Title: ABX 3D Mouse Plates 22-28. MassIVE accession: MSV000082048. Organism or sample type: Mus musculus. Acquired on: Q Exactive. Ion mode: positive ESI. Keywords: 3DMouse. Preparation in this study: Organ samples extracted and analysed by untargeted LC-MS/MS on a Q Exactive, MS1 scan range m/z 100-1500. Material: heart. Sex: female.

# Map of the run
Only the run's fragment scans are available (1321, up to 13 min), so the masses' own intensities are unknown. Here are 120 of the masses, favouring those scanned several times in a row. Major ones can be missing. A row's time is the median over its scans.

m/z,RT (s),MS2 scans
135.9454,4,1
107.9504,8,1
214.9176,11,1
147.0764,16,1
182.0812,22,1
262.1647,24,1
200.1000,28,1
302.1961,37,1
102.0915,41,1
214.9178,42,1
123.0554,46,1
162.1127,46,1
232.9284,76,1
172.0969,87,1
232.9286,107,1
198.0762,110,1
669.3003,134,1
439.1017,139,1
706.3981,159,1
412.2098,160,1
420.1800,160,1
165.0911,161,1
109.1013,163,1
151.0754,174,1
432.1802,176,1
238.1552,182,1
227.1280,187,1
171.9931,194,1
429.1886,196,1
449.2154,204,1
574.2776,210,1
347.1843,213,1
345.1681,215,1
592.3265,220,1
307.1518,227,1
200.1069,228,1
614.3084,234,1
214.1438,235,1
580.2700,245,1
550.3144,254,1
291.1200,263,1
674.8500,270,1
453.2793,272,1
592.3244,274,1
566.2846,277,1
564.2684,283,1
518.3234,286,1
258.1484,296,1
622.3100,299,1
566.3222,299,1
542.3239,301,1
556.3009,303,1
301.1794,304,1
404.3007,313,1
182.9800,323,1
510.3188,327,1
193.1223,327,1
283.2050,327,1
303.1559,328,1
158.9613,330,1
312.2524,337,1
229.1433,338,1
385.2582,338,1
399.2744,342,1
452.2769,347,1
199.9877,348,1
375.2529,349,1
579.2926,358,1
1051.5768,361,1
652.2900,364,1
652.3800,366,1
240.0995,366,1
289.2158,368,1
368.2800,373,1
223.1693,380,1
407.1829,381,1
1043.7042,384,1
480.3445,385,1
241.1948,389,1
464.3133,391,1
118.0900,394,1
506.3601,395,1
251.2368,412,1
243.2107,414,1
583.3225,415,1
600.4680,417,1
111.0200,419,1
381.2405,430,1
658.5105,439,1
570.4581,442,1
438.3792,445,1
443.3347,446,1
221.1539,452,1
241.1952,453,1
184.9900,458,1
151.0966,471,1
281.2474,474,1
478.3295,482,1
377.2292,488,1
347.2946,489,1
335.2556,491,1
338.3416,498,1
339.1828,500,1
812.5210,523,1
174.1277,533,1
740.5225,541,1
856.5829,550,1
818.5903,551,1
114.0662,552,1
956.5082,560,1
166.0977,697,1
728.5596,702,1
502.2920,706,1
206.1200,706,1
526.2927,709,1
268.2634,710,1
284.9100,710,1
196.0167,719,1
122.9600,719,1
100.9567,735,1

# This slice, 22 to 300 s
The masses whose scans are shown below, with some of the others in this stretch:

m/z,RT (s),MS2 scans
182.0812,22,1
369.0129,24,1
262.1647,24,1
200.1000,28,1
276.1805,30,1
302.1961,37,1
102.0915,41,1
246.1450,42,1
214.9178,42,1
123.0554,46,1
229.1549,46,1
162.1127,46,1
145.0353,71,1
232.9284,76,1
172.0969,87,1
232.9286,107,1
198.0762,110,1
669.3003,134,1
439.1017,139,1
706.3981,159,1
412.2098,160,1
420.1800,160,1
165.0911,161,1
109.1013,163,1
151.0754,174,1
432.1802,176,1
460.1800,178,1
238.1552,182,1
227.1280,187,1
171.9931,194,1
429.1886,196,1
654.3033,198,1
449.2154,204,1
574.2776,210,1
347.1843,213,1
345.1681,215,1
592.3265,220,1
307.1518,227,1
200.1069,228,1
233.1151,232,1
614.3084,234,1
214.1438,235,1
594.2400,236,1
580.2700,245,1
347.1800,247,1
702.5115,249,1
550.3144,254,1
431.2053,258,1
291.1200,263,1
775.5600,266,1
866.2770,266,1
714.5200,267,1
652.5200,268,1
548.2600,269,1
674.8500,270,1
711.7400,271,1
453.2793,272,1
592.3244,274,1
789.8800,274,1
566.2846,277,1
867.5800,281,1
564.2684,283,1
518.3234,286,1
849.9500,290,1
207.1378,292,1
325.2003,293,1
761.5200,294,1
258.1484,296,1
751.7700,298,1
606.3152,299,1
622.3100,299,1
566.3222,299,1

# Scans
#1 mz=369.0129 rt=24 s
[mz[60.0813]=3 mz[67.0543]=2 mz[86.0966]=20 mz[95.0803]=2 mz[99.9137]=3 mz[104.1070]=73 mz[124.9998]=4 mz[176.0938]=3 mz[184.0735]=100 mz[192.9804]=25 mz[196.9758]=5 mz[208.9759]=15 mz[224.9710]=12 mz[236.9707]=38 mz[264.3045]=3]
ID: Reads as inorganic or metal-containing ion. This scan alone may not settle the call.

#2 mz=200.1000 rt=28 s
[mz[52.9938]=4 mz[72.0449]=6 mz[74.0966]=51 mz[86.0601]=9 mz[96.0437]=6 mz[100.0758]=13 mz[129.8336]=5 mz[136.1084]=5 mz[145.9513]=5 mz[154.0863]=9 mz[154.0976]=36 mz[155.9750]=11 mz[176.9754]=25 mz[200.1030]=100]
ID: Low-mass fragments fit 100.0758 C5H10NO+, 86.0601 C4H8NO+, 74.0966 C4H12N+, 72.0449 C3H6NO+.

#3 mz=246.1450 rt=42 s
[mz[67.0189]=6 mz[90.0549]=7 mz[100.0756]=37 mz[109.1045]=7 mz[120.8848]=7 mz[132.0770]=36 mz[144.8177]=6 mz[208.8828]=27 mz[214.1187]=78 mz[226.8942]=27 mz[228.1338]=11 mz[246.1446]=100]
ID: C10H20N3O4+; most likely C10H19N3O4 as [M+H]+. No structure assigned.
Peaks: m/z 67.0189 C4H3O+; m/z 90.0549 C3H8NO2+; m/z 100.0756 C5H10NO+; m/z 132.0770 C4H10N3O2+; m/z 214.1187 C9H16N3O3+ (loss of CH4O); m/z 228.1338 C10H18N3O3+ (loss of H2O); m/z 246.1446 C10H20N3O4+ (precursor)

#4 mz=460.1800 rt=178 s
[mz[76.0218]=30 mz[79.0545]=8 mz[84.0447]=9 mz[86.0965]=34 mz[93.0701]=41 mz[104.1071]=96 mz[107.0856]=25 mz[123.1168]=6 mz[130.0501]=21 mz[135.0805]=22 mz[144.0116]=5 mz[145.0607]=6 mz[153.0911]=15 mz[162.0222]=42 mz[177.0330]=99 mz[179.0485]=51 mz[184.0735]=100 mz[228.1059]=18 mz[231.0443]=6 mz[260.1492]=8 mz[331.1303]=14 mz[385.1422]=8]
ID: Low-mass fragments fit 145.0607 C5H9N2O3+, 135.0805 C9H11O+, 130.0501 C5H8NO3+, 123.1168 C9H15+, 107.0856 C8H11+, 104.1071 C5H14NO+, 93.0701 C7H9+, 86.0965 C5H12N+, 84.0447 C4H6NO+, 79.0545 C6H7+. Often a marker: 104.1071 (choline); isomers are possible. Formula candidates: C24H30NO6S+ 0.19.

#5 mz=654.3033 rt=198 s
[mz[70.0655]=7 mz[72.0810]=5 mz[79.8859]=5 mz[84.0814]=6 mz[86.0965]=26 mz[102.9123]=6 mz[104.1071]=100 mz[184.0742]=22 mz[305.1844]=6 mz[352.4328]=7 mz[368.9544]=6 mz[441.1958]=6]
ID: Low-mass fragments fit 104.1071 C5H14NO+, 86.0965 C5H12N+, 84.0814 C5H10N+, 72.0810 C4H10N+, 70.0655 C4H8N+. Often a marker: 104.1071 (choline); isomers are possible. Formula candidates: C37H45NNaO8+ 0.23.

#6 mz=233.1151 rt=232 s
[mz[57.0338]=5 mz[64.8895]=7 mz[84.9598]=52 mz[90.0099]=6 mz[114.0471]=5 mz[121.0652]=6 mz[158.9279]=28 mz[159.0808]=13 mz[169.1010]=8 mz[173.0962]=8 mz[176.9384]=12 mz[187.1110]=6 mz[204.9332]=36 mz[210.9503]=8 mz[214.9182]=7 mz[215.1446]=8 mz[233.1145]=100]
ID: The ion is C12H18NaO3+. This ion alone may not settle the call.

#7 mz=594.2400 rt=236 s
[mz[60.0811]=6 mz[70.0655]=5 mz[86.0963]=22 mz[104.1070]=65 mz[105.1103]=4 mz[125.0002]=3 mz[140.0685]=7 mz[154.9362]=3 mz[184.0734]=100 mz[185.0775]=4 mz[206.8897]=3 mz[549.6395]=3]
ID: Low-mass fragments fit 104.1070 C5H14NO+, 86.0963 C5H12N+, 60.0811 C3H10N+. Often a marker: 104.1070 (choline); isomers are possible.

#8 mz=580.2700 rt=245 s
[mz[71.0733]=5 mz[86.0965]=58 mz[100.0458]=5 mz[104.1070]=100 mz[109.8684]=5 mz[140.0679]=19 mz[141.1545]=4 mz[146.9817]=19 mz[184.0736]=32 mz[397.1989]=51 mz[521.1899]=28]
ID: Low-mass fragments fit 104.1070 C5H14NO+, 86.0965 C5H12N+. Often a marker: 104.1070 (choline); isomers are possible.

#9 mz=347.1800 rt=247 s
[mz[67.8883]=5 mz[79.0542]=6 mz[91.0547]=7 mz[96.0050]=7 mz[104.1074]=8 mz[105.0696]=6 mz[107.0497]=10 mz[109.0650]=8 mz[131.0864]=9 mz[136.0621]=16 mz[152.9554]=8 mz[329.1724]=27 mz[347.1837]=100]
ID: Low-mass fragments fit 136.0621 C5H6N5+, 109.0650 C7H9O+, 107.0497 C7H7O+, 105.0696 C8H9+, 104.1074 C5H14NO+, 91.0547 C7H7+, 79.0542 C6H7+. Often a marker: 136.0621 (protonated adenine), 104.1074 (choline), 91.0547 (benzyl or tropylium); isomers are possible.

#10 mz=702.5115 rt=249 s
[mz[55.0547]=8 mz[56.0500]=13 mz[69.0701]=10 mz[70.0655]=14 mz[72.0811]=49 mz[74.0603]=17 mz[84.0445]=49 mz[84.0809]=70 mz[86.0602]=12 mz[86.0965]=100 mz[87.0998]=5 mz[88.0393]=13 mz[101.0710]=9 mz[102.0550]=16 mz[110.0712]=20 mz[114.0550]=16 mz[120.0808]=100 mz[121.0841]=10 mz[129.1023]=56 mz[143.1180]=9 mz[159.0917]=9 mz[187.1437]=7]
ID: Low-mass fragments fit 159.0917 C10H11N2+, 143.1180 C7H15N2O+, 129.1023 C6H13N2O+, 120.0808 C8H10N+, 114.0550 C5H8NO2+, 110.0712 C5H8N3+, 102.0550 C4H8NO2+, 101.0710 C4H9N2O+, 88.0393 C3H6NO2+, 86.0965 C5H12N+, 86.0602 C4H8NO+, 84.0809 C5H10N+, 84.0445 C4H6NO+, 74.0603 C3H8NO+, 72.0811 C4H10N+, 70.0655 C4H8N+, 69.0701 C5H9+, 56.0500 C3H6N+, 55.0547 C4H7+. Often a marker: 120.0808 (phenylalanine immonium), 110.0712 (histidine immonium), 86.0965 (leucine or isoleucine immonium); isomers are possible.

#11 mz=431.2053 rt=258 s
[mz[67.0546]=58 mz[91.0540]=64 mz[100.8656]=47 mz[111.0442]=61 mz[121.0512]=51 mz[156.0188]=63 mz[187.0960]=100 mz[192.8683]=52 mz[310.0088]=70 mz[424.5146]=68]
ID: Best ion formula, uncertain: C22H32NaO7+. This scan alone may not settle the call.
Peaks: m/z 67.0546 C5H7+; m/z 91.0540 C7H7+; m/z 111.0442 C6H7O2+; m/z 156.0188 C8H5NaO2+•; m/z 187.0960 C9H15O4+

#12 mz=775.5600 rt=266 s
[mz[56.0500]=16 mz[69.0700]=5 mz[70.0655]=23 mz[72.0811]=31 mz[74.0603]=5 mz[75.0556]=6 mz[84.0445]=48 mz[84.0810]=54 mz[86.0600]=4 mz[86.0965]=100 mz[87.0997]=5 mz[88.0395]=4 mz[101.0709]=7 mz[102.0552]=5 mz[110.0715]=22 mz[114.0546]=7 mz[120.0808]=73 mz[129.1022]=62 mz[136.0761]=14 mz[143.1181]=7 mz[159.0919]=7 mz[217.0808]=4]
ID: Low-mass fragments fit 159.0919 C10H11N2+, 143.1181 C7H15N2O+, 136.0761 C8H10NO+, 129.1022 C6H13N2O+, 120.0808 C8H10N+, 114.0546 C5H8NO2+, 110.0715 C5H8N3+, 102.0552 C4H8NO2+, 101.0709 C4H9N2O+, 86.0965 C5H12N+, 84.0810 C5H10N+, 84.0445 C4H6NO+, 75.0556 C2H7N2O+, 74.0603 C3H8NO+, 72.0811 C4H10N+, 70.0655 C4H8N+, 56.0500 C3H6N+. Often a marker: 120.0808 (phenylalanine immonium), 110.0715 (histidine immonium), 86.0965 (leucine or isoleucine immonium); isomers are possible.

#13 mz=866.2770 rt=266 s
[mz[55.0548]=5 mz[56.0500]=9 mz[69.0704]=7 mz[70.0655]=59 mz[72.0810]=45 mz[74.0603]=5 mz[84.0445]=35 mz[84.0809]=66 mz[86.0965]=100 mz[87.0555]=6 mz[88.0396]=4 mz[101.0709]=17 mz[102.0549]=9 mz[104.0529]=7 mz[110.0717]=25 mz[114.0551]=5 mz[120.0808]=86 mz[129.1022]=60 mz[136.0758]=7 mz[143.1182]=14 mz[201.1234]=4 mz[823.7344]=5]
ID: Low-mass fragments fit 143.1182 C7H15N2O+, 136.0758 C8H10NO+, 129.1022 C6H13N2O+, 120.0808 C8H10N+, 102.0549 C4H8NO2+, 101.0709 C4H9N2O+, 87.0555 C3H7N2O+, 86.0965 C5H12N+, 84.0809 C5H10N+, 84.0445 C4H6NO+, 74.0603 C3H8NO+, 72.0810 C4H10N+, 70.0655 C4H8N+, 69.0704 C5H9+, 56.0500 C3H6N+. Often a marker: 120.0808 (phenylalanine immonium), 86.0965 (leucine or isoleucine immonium), 84.0809 (lysine or pipecolate immonium); isomers are possible.

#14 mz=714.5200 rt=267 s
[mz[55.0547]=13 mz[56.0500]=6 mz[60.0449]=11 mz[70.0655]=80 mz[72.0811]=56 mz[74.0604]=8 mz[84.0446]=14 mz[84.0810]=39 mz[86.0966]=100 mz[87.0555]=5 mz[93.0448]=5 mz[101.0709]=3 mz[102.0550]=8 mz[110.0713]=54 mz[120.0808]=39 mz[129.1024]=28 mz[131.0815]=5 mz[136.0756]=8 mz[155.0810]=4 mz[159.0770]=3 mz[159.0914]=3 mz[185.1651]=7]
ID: Low-mass fragments fit 136.0756 C8H10NO+, 129.1024 C6H13N2O+, 120.0808 C8H10N+, 110.0713 C5H8N3+, 102.0550 C4H8NO2+, 86.0966 C5H12N+, 84.0810 C5H10N+, 84.0446 C4H6NO+, 74.0604 C3H8NO+, 72.0811 C4H10N+, 70.0655 C4H8N+, 60.0449 C2H6NO+, 56.0500 C3H6N+, 55.0547 C4H7+. Often a marker: 120.0808 (phenylalanine immonium), 110.0713 (histidine immonium), 84.0810 (lysine or pipecolate immonium); isomers are possible. Formula candidates: C45H68N3O4+ 0.14.

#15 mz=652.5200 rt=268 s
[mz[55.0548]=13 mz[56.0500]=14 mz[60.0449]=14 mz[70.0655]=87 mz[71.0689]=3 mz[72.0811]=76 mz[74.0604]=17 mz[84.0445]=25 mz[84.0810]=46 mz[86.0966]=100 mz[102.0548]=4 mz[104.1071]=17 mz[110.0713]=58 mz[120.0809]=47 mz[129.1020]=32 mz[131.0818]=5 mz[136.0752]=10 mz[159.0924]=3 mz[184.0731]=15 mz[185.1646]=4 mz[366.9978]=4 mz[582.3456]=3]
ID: Low-mass fragments fit 120.0809 C8H10N+, 110.0713 C5H8N3+, 104.1071 C5H14NO+, 86.0966 C5H12N+, 84.0810 C5H10N+, 84.0445 C4H6NO+, 74.0604 C3H8NO+, 72.0811 C4H10N+, 70.0655 C4H8N+, 60.0449 C2H6NO+, 56.0500 C3H6N+, 55.0548 C4H7+. Often a marker: 120.0809 (phenylalanine immonium), 110.0713 (histidine immonium), 104.1071 (choline); isomers are possible.

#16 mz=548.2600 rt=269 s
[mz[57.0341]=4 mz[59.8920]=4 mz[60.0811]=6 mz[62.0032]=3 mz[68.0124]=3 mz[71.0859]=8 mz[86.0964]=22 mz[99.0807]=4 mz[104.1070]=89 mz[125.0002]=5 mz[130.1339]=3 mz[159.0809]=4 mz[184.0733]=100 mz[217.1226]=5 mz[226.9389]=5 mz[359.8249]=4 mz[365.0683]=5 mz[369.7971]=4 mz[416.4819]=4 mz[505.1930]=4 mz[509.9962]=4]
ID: Low-mass fragments fit 104.1070 C5H14NO+, 86.0964 C5H12N+, 71.0859 C5H11+, 60.0811 C3H10N+. Often a marker: 104.1070 (choline); isomers are possible. Formula candidates: C27H38N3O9+ 0.16.

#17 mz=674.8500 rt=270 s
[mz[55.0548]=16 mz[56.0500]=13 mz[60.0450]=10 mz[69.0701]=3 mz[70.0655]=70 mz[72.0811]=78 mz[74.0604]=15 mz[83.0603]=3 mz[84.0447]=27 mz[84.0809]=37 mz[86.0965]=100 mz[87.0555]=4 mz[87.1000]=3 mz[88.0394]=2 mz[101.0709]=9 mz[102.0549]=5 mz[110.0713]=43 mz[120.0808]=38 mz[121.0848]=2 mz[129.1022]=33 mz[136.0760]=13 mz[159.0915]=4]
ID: Low-mass fragments fit 136.0760 C8H10NO+, 129.1022 C6H13N2O+, 120.0808 C8H10N+, 110.0713 C5H8N3+, 101.0709 C4H9N2O+, 86.0965 C5H12N+, 84.0809 C5H10N+, 84.0447 C4H6NO+, 74.0604 C3H8NO+, 72.0811 C4H10N+, 70.0655 C4H8N+, 60.0450 C2H6NO+, 56.0500 C3H6N+, 55.0548 C4H7+. Often a marker: 120.0808 (phenylalanine immonium), 110.0713 (histidine immonium), 84.0809 (lysine or pipecolate immonium); isomers are possible.

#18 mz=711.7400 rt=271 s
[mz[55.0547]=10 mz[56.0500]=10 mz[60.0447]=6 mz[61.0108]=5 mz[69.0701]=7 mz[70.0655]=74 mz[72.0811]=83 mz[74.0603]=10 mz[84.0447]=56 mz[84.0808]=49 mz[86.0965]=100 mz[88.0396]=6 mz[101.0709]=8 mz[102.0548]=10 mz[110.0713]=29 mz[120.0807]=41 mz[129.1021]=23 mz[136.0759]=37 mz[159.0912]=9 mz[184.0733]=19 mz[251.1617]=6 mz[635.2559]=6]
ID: Low-mass fragments fit 159.0912 C10H11N2+, 136.0759 C8H10NO+, 129.1021 C6H13N2O+, 120.0807 C8H10N+, 110.0713 C5H8N3+, 102.0548 C4H8NO2+, 101.0709 C4H9N2O+, 88.0396 C3H6NO2+, 86.0965 C5H12N+, 84.0808 C5H10N+, 84.0447 C4H6NO+, 74.0603 C3H8NO+, 72.0811 C4H10N+, 70.0655 C4H8N+, 69.0701 C5H9+, 60.0447 C2H6NO+, 56.0500 C3H6N+, 55.0547 C4H7+. Often a marker: 136.0759 (tyrosine immonium), 120.0807 (phenylalanine immonium), 110.0713 (histidine immonium); isomers are possible.

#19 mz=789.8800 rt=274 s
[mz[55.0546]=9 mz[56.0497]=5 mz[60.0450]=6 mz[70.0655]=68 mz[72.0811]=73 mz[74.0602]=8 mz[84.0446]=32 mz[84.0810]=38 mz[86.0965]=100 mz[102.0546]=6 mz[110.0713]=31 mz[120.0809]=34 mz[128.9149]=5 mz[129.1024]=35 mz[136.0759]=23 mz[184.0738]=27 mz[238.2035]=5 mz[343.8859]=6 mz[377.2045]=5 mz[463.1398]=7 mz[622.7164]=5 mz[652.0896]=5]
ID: Low-mass fragments fit 136.0759 C8H10NO+, 129.1024 C6H13N2O+, 120.0809 C8H10N+, 110.0713 C5H8N3+, 102.0546 C4H8NO2+, 86.0965 C5H12N+, 84.0810 C5H10N+, 84.0446 C4H6NO+, 74.0602 C3H8NO+, 72.0811 C4H10N+, 70.0655 C4H8N+, 60.0450 C2H6NO+, 56.0497 C3H6N+, 55.0546 C4H7+. Often a marker: 136.0759 (tyrosine immonium), 120.0809 (phenylalanine immonium), 110.0713 (histidine immonium); isomers are possible.

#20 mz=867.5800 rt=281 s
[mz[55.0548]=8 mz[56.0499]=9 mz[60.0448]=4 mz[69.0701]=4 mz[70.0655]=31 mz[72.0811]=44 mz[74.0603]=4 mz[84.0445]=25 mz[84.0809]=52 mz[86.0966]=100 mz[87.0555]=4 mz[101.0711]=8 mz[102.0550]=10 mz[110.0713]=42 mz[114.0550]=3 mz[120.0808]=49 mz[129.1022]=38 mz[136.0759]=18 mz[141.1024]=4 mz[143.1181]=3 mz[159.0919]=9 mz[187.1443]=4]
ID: Low-mass fragments fit 159.0919 C10H11N2+, 136.0759 C8H10NO+, 129.1022 C6H13N2O+, 120.0808 C8H10N+, 110.0713 C5H8N3+, 102.0550 C4H8NO2+, 101.0711 C4H9N2O+, 86.0966 C5H12N+, 84.0809 C5H10N+, 84.0445 C4H6NO+, 72.0811 C4H10N+, 70.0655 C4H8N+, 56.0499 C3H6N+, 55.0548 C4H7+. Often a marker: 136.0759 (tyrosine immonium), 120.0808 (phenylalanine immonium), 110.0713 (histidine immonium); isomers are possible.

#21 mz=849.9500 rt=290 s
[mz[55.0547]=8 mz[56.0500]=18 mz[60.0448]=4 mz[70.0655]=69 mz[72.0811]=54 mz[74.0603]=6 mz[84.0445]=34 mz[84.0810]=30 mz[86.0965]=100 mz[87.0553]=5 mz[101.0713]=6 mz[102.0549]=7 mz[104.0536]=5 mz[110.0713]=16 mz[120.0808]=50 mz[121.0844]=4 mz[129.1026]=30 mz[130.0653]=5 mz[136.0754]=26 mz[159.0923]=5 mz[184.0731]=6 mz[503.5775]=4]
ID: Low-mass fragments fit 159.0923 C10H11N2+, 130.0653 C9H8N+, 129.1026 C6H13N2O+, 120.0808 C8H10N+, 110.0713 C5H8N3+, 102.0549 C4H8NO2+, 101.0713 C4H9N2O+, 86.0965 C5H12N+, 84.0810 C5H10N+, 84.0445 C4H6NO+, 74.0603 C3H8NO+, 72.0811 C4H10N+, 70.0655 C4H8N+, 56.0500 C3H6N+, 55.0547 C4H7+. Often a marker: 120.0808 (phenylalanine immonium), 110.0713 (histidine immonium), 84.0810 (lysine or pipecolate immonium); isomers are possible.

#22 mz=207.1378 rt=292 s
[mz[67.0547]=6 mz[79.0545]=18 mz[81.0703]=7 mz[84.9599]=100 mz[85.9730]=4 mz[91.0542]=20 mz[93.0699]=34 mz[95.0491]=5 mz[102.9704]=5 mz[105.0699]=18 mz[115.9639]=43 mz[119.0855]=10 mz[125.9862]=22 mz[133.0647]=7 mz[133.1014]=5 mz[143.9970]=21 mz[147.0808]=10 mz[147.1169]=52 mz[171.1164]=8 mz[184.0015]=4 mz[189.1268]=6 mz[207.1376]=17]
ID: The ion is C13H19O2+. Much of the strong signal is not assigned to this ion.

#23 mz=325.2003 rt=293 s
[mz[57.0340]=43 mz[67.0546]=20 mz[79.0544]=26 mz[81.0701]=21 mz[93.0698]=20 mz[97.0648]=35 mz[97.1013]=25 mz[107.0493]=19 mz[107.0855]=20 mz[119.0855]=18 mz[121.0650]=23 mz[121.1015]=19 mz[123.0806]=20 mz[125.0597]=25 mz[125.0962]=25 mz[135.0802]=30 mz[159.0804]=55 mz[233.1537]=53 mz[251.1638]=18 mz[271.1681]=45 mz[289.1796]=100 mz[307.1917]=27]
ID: Best ion formula, uncertain: C18H29O5+. This spectrum alone may not be enough to confirm it.
Peaks: m/z 57.0340 C3H5O+; m/z 67.0546 C5H7+; m/z 79.0544 C6H7+; m/z 81.0701 C6H9+; m/z 93.0698 C7H9+; m/z 97.0648 C6H9O+; m/z 97.1013 C7H13+; m/z 107.0493 C7H7O+; m/z 107.0855 C8H11+; m/z 119.0855 C9H11+; m/z 121.0650 C8H9O+; m/z 121.1015 C9H13+; m/z 123.0806 C8H11O+; m/z 125.0597 C7H9O2+; m/z 125.0962 C8H13O+; m/z 135.0802 C9H11O+; m/z 159.0804 C11H11O+; m/z 233.1537 C15H21O2+ (loss of C3H8O3); m/z 251.1638 C15H23O3+ (loss of C3H6O2); m/z 289.1796 C18H25O3+ (loss of 2 H2O); m/z 307.1917 C18H27O4+ (loss of H2O)

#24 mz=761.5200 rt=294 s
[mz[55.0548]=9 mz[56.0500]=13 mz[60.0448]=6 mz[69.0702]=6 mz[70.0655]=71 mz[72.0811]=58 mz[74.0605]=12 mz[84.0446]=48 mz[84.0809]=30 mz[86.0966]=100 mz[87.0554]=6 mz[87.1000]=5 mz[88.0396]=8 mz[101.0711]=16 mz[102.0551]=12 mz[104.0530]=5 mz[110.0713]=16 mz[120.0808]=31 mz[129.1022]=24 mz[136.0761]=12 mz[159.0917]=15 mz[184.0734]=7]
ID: Low-mass fragments fit 159.0917 C10H11N2+, 136.0761 C8H10NO+, 129.1022 C6H13N2O+, 120.0808 C8H10N+, 110.0713 C5H8N3+, 102.0551 C4H8NO2+, 101.0711 C4H9N2O+, 88.0396 C3H6NO2+, 87.0554 C3H7N2O+, 86.0966 C5H12N+, 84.0809 C5H10N+, 84.0446 C4H6NO+, 74.0605 C3H8NO+, 72.0811 C4H10N+, 70.0655 C4H8N+, 69.0702 C5H9+, 60.0448 C2H6NO+, 56.0500 C3H6N+, 55.0548 C4H7+. Often a marker: 159.0917 (tryptophan immonium), 120.0808 (phenylalanine immonium), 110.0713 (histidine immonium); isomers are possible.

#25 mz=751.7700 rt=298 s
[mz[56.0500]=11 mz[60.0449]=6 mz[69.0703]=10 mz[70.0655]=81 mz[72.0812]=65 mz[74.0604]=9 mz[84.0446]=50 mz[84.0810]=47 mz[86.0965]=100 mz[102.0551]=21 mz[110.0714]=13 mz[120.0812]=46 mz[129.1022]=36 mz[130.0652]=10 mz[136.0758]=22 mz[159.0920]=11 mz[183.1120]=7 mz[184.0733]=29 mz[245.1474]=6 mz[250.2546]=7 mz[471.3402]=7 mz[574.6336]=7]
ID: Low-mass fragments fit 159.0920 C10H11N2+, 136.0758 C8H10NO+, 130.0652 C9H8N+, 129.1022 C6H13N2O+, 120.0812 C8H10N+, 110.0714 C5H8N3+, 102.0551 C4H8NO2+, 86.0965 C5H12N+, 84.0810 C5H10N+, 84.0446 C4H6NO+, 74.0604 C3H8NO+, 72.0812 C4H10N+, 70.0655 C4H8N+, 69.0703 C5H9+, 60.0449 C2H6NO+, 56.0500 C3H6N+. Often a marker: 136.0758 (tyrosine immonium), 120.0812 (phenylalanine immonium), 84.0810 (lysine or pipecolate immonium); isomers are possible.

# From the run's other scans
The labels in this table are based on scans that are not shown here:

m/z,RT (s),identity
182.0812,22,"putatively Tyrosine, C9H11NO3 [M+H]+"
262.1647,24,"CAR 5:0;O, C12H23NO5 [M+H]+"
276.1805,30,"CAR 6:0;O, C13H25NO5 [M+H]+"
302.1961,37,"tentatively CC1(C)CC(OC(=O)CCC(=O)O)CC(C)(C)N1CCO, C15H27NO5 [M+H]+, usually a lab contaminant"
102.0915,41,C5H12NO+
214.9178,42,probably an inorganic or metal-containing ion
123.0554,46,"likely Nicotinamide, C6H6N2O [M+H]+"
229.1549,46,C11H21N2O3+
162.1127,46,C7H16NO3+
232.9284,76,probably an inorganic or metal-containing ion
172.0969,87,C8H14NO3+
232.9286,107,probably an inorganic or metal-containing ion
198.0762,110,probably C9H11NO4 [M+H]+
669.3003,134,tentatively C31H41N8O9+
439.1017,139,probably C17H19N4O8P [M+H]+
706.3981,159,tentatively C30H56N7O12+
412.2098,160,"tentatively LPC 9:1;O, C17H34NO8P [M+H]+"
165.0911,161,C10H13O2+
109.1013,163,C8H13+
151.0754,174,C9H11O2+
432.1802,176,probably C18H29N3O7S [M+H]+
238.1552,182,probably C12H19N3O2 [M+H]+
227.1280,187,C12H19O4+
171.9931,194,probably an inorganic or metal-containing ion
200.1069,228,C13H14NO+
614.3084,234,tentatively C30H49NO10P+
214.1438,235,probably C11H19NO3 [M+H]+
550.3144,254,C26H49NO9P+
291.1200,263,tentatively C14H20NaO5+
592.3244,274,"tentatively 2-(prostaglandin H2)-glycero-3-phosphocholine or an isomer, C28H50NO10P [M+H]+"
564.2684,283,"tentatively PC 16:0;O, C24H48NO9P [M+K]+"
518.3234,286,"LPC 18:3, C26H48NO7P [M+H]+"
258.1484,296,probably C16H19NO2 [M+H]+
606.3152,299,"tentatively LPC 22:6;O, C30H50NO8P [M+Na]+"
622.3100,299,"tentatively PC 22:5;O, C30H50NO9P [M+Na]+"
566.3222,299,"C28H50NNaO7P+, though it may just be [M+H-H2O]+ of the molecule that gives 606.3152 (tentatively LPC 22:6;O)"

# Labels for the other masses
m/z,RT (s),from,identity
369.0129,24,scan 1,probably an inorganic or metal-containing ion
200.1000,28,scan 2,unassigned
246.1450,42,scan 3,probably C10H19N3O4 [M+H]+
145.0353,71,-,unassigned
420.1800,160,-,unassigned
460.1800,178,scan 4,unassigned
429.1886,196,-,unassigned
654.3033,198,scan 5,unassigned
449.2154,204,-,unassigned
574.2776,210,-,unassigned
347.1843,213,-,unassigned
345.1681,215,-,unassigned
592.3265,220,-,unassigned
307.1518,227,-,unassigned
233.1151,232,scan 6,probably C12H18NaO3+
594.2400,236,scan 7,unassigned
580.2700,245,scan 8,unassigned
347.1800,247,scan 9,unassigned
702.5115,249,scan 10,unassigned
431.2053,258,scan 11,tentatively C22H32NaO7+
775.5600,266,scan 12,unassigned
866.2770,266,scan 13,unassigned
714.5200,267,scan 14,unassigned
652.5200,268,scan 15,unassigned
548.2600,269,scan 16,unassigned
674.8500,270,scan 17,unassigned
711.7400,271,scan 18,unassigned
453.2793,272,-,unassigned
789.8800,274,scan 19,unassigned
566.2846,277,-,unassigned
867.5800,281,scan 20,unassigned
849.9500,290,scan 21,unassigned
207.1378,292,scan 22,probably C13H19O2+ (the spectrum may be mixed)
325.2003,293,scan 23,tentatively C18H29O5+
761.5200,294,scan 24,unassigned
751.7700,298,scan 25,unassigned